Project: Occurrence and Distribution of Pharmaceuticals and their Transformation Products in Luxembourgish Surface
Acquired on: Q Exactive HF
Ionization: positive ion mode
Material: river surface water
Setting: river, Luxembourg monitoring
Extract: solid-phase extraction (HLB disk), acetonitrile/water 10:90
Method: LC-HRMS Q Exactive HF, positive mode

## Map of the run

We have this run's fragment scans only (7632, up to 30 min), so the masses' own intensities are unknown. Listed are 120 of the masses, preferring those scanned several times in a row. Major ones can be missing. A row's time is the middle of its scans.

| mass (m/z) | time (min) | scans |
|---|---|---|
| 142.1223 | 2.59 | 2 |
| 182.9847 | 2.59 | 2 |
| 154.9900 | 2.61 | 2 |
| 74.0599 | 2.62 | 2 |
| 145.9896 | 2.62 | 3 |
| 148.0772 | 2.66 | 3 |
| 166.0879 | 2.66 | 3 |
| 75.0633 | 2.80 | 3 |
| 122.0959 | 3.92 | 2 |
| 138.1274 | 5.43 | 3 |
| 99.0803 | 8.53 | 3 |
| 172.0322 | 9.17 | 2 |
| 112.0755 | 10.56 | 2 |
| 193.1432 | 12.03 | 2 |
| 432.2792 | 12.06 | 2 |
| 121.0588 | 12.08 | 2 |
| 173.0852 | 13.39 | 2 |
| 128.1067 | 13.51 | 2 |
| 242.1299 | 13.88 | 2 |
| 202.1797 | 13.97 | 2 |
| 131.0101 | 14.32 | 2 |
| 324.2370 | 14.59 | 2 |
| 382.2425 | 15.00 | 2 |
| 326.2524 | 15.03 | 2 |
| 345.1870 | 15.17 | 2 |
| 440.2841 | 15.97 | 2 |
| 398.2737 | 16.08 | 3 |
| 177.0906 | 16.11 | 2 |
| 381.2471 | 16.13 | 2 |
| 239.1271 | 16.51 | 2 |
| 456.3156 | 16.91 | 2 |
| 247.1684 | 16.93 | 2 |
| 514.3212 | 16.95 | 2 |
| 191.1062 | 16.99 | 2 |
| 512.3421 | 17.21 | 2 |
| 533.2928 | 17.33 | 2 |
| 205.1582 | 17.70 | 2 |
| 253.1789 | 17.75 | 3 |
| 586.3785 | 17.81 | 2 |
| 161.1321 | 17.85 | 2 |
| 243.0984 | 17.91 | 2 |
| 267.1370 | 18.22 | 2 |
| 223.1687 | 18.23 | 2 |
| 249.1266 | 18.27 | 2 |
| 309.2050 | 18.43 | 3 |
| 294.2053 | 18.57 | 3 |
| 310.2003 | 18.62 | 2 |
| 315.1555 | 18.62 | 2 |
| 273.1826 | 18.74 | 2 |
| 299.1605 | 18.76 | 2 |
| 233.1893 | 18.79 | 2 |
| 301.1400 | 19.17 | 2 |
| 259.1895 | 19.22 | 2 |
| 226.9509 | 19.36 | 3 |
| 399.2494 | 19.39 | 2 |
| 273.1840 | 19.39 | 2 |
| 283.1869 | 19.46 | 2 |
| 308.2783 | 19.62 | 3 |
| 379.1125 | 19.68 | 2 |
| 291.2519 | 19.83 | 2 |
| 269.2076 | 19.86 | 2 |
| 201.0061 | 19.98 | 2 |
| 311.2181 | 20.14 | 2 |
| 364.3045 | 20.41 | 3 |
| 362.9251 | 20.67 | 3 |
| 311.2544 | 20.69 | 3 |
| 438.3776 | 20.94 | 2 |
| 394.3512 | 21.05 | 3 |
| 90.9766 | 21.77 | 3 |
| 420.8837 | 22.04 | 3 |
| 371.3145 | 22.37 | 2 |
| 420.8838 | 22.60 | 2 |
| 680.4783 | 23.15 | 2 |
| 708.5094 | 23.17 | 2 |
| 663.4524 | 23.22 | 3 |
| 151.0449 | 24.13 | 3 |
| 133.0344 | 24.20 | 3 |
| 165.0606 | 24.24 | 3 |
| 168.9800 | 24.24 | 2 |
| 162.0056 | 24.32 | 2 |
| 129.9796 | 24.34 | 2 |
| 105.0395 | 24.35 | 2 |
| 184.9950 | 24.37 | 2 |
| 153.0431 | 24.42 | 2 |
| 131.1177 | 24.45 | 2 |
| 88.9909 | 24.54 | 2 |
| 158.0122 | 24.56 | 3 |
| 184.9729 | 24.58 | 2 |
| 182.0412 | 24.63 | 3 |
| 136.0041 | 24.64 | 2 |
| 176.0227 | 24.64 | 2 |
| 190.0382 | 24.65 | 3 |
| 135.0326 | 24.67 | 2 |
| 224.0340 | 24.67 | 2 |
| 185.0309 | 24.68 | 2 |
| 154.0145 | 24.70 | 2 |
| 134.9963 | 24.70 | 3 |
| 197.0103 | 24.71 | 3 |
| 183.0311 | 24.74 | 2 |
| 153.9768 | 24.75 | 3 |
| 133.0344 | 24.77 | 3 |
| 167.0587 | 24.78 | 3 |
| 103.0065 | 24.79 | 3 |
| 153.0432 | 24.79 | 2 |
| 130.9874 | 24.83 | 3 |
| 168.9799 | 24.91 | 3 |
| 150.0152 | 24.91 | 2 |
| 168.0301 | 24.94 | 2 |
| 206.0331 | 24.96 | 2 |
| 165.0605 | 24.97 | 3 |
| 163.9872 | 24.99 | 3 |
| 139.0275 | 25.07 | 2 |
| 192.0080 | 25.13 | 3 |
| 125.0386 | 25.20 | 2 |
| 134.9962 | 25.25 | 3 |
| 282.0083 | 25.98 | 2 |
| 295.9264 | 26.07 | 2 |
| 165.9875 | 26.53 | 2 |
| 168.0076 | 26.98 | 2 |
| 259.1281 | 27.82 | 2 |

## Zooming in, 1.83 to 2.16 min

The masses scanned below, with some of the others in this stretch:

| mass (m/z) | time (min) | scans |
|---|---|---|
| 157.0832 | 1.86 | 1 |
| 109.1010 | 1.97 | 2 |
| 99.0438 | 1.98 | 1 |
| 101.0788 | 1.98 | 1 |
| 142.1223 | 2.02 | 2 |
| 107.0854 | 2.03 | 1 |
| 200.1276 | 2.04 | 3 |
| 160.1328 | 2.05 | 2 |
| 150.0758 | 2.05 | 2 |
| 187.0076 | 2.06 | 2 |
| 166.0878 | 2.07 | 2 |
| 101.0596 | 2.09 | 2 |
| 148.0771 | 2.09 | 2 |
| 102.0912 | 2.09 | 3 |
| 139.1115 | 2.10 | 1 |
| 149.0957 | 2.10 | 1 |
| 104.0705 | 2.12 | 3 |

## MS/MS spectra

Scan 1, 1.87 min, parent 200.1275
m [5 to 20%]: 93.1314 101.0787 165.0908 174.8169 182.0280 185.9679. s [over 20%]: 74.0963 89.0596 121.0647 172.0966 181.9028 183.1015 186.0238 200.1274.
Composition C10H18NO3+; not identified further. Confidence 0.99. Likely class: Phenol ethers.
Assigned peaks:
- 200.1274 = C10H18NO3+ precursor
- 183.1015 = C10H15O3+
- 172.0966 = C8H14NO3+
- 165.0908 = C10H13O2+
- 121.0647 = C8H9O+
- 89.0596 = C4H9O2+

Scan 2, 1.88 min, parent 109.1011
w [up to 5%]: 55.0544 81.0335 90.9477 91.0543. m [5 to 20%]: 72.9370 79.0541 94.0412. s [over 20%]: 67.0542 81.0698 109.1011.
Composition C8H13+; not identified further. Confidence 1.00.
Assigned peaks:
- 109.1011 = C8H13+ precursor
- 81.0698 = C6H9+
- 79.0541 = C6H7+
- 67.0542 = C5H7+
- 55.0544 = C4H7+

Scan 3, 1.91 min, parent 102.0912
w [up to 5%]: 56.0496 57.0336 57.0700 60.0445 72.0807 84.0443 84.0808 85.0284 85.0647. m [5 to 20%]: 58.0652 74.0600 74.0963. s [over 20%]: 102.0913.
Composition C5H12NO+; not identified further. Confidence 1.00.
Assigned peaks:
- 102.0913 = C5H12NO+ precursor
- 85.0647 = C5H9O+
- 84.0808 = C5H10N+
- 74.0963 = C4H12N+
- 74.0600 = C3H8NO+
- 72.0807 = C4H10N+
- 60.0445 = C2H6NO+
- 58.0652 = C3H8N+
- 57.0700 = C4H9+
- 57.0336 = C3H5O+
- 56.0496 = C3H6N+

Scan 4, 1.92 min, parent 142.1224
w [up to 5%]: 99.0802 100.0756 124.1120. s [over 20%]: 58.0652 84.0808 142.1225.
Composition C8H16NO+; not identified further. Confidence 1.00.
Assigned peaks:
- 142.1225 = C8H16NO+ precursor
- 124.1120 = C8H14N+
- 100.0756 = C5H10NO+
- 99.0802 = C6H11O+
- 84.0808 = C5H10N+
- 58.0652 = C3H8N+

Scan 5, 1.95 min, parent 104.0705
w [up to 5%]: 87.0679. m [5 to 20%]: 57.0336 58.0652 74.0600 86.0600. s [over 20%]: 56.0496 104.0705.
Composition C4H10NO2+; not identified further. Confidence 1.00.
Assigned peaks:
- 104.0705 = C4H10NO2+ precursor
- 86.0600 = C4H8NO+
- 74.0600 = C3H8NO+
- 58.0652 = C3H8N+
- 57.0336 = C3H5O+
- 56.0496 = C3H6N+

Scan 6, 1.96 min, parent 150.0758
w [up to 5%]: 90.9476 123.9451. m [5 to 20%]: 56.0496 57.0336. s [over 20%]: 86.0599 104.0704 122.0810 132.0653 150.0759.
Likely formula C5H11NO4 ([M+H]+, ion C5H12NO4+). Confidence 0.99.
Assigned peaks:
- 150.0759 = C5H12NO4+ precursor
- 132.0653 = C5H10NO3+
- 122.0810 = C4H12NO3+
- 104.0704 = C4H10NO2+
- 86.0599 = C4H8NO+
- 57.0336 = C3H5O+
- 56.0496 = C3H6N+
Chance of each structure for C5H11NO4 [M+H]+:
- N-[1,3-dihydroxy-2-(hydroxymethyl)propan-2-yl]formamide, O=CNC(CO)(CO)CO, p=0.24
- N-(2,3,4-trihydroxybutyl)formamide, O=CNCC(O)C(O)CO, p=0.06
- other, p=0.70

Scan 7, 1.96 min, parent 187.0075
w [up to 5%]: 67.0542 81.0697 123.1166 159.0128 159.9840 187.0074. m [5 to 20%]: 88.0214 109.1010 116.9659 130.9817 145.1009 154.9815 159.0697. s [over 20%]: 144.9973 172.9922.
Neutral losses: C2H2O to 144.9973. No confident formula. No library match.

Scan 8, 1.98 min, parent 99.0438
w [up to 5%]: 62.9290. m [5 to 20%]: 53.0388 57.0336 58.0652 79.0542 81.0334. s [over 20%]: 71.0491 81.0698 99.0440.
Composition C5H7O2+; not identified further. Confidence 1.00.
Assigned peaks:
- 99.0440 = C5H7O2+ precursor
- 81.0334 = C5H5O+
- 71.0491 = C4H7O+
- 57.0336 = C3H5O+
- 53.0388 = C4H5+

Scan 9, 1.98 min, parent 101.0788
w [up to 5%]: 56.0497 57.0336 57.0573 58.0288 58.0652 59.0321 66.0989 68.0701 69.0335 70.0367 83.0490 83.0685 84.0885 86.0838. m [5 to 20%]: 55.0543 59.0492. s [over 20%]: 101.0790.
Neutral losses: CH5N to 70.0367. No confident formula. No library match.

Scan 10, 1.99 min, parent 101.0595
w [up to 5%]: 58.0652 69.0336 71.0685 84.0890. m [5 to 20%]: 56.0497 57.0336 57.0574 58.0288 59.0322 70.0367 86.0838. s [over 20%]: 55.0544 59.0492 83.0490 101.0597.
Composition C5H9O2+; not identified further. Possibly formed in the source. Confidence 1.00.
Assigned peaks:
- 101.0597 = C5H9O2+ precursor
- 83.0490 = C5H7O+
- 59.0492 = C3H7O+
- 57.0336 = C3H5O+
- 55.0544 = C4H7+

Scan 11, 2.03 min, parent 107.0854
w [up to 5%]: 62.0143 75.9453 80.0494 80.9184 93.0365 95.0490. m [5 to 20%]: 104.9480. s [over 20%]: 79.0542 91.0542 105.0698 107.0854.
Composition C8H11+; not identified further. Confidence 1.00.
Assigned peaks:
- 107.0854 = C8H11+ precursor
- 91.0542 = C7H7+
- 79.0542 = C6H7+
Chance of each structure for C8H12O [M+H-H2O]+:
- 2,5-dimethylcyclohexa-2,4-dien-1-ol, CC1=CC=C(C)C(O)C1, p=0.07
- 1,5-dimethylcyclohexa-2,4-dien-1-ol, CC1=CC=CC(C)(O)C1, p=0.06
- 1,4-dimethylcyclohexa-2,4-dien-1-ol, CC1=CCC(C)(O)C=C1, p=0.05
- other, p=0.82

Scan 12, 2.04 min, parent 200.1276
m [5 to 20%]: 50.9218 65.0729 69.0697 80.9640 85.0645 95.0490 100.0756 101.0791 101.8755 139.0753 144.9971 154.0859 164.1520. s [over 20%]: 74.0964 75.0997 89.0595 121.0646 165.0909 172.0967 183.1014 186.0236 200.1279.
Composition C10H18NO3+; not identified further. Confidence 0.99. Likely class: Phenol ethers.
Assigned peaks:
- 200.1279 = C10H18NO3+ precursor
- 183.1014 = C10H15O3+
- 172.0967 = C8H14NO3+
- 165.0909 = C10H13O2+
- 154.0859 = C8H12NO2+
- 139.0753 = C8H11O2+
- 121.0646 = C8H9O+
- 95.0490 = C6H7O+
- 89.0595 = C4H9O2+
- 85.0645 = C5H9O+
- 69.0697 = C5H9+

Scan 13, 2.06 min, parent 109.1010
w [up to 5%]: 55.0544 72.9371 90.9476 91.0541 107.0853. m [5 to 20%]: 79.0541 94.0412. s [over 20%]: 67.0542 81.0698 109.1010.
Composition C8H13+; not identified further. Confidence 1.00.
Assigned peaks:
- 109.1010 = C8H13+ precursor
- 81.0698 = C6H9+
- 79.0541 = C6H7+
- 67.0542 = C5H7+
- 55.0544 = C4H7+

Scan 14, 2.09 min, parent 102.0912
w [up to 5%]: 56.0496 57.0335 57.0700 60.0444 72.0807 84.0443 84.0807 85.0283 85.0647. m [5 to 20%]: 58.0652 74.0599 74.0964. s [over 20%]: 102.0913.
Composition C5H12NO+; not identified further. Confidence 1.00.
Assigned peaks:
- 102.0913 = C5H12NO+ precursor
- 85.0647 = C5H9O+
- 84.0807 = C5H10N+
- 74.0964 = C4H12N+
- 74.0599 = C3H8NO+
- 72.0807 = C4H10N+
- 60.0444 = C2H6NO+
- 58.0652 = C3H8N+
- 57.0700 = C4H9+
- 56.0496 = C3H6N+

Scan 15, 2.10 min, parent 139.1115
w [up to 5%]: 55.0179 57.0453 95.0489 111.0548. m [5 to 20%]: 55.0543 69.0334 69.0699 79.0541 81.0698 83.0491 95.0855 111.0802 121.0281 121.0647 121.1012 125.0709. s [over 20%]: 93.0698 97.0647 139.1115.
Composition C9H15O+; not identified further. Confidence 1.00.
Assigned peaks:
- 139.1115 = C9H15O+ precursor
- 121.1012 = C9H13+
- 111.0802 = C7H11O+
- 97.0647 = C6H9O+
- 95.0855 = C7H11+
- 95.0489 = C6H7O+
- 93.0698 = C7H9+
- 83.0491 = C5H7O+
- 81.0698 = C6H9+
- 79.0541 = C6H7+
- 69.0699 = C5H9+
- 69.0334 = C4H5O+
- 55.0543 = C4H7+
- 55.0179 = C3H3O+

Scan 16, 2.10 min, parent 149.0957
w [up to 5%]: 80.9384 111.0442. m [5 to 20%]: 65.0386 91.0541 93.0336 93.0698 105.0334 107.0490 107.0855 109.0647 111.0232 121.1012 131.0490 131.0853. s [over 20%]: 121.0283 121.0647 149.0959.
Composition C10H13O+; not identified further. Confidence 1.00.
Assigned peaks:
- 149.0959 = C10H13O+ precursor
- 131.0853 = C10H11+
- 121.1012 = C9H13+
- 121.0647 = C8H9O+
- 109.0647 = C7H9O+
- 107.0855 = C8H11+
- 107.0490 = C7H7O+
- 105.0334 = C7H5O+
- 93.0698 = C7H9+
- 93.0336 = C6H5O+
- 91.0541 = C7H7+
- 65.0386 = C5H5+

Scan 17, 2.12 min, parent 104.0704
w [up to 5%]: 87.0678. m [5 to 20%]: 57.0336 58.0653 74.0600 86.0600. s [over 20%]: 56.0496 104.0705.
Composition C4H10NO2+; not identified further. Confidence 1.00.
Assigned peaks:
- 104.0705 = C4H10NO2+ precursor
- 86.0600 = C4H8NO+
- 74.0600 = C3H8NO+
- 58.0653 = C3H8N+
- 57.0336 = C3H5O+
- 56.0496 = C3H6N+

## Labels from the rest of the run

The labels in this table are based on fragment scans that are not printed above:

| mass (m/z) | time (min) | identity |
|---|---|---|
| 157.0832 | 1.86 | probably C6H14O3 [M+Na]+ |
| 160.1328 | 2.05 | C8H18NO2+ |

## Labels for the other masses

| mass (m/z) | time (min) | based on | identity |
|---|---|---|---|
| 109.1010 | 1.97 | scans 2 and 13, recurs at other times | C8H13+ (perhaps background, or a peak's tail) |
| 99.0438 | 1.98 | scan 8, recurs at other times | C5H7O2+ (perhaps background, or a peak's tail) |
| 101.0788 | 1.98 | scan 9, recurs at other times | no label (perhaps background, or a peak's tail) |
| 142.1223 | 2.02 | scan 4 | C8H16NO+ |
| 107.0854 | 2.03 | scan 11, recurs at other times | C8H11+ (perhaps background, or a peak's tail) |
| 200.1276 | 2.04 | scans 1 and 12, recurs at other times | C10H18NO3+ (perhaps background, or a peak's tail) |
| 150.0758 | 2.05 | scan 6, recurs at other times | probably C5H11NO4 [M+H]+ (perhaps background, or a peak's tail) |
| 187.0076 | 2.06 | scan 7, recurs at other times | no label (perhaps background, or a peak's tail) |
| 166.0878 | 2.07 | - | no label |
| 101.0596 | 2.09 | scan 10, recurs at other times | C5H9O2+ (perhaps background, or a peak's tail) |
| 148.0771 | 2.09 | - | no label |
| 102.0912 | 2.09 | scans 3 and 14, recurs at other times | C5H12NO+ (perhaps background, or a peak's tail) |
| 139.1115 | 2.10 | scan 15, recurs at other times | C9H15O+ (perhaps background, or a peak's tail) |
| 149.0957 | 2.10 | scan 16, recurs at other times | C10H13O+ (perhaps background, or a peak's tail) |
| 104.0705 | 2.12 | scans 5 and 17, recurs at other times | C4H10NO2+ (perhaps background, or a peak's tail) |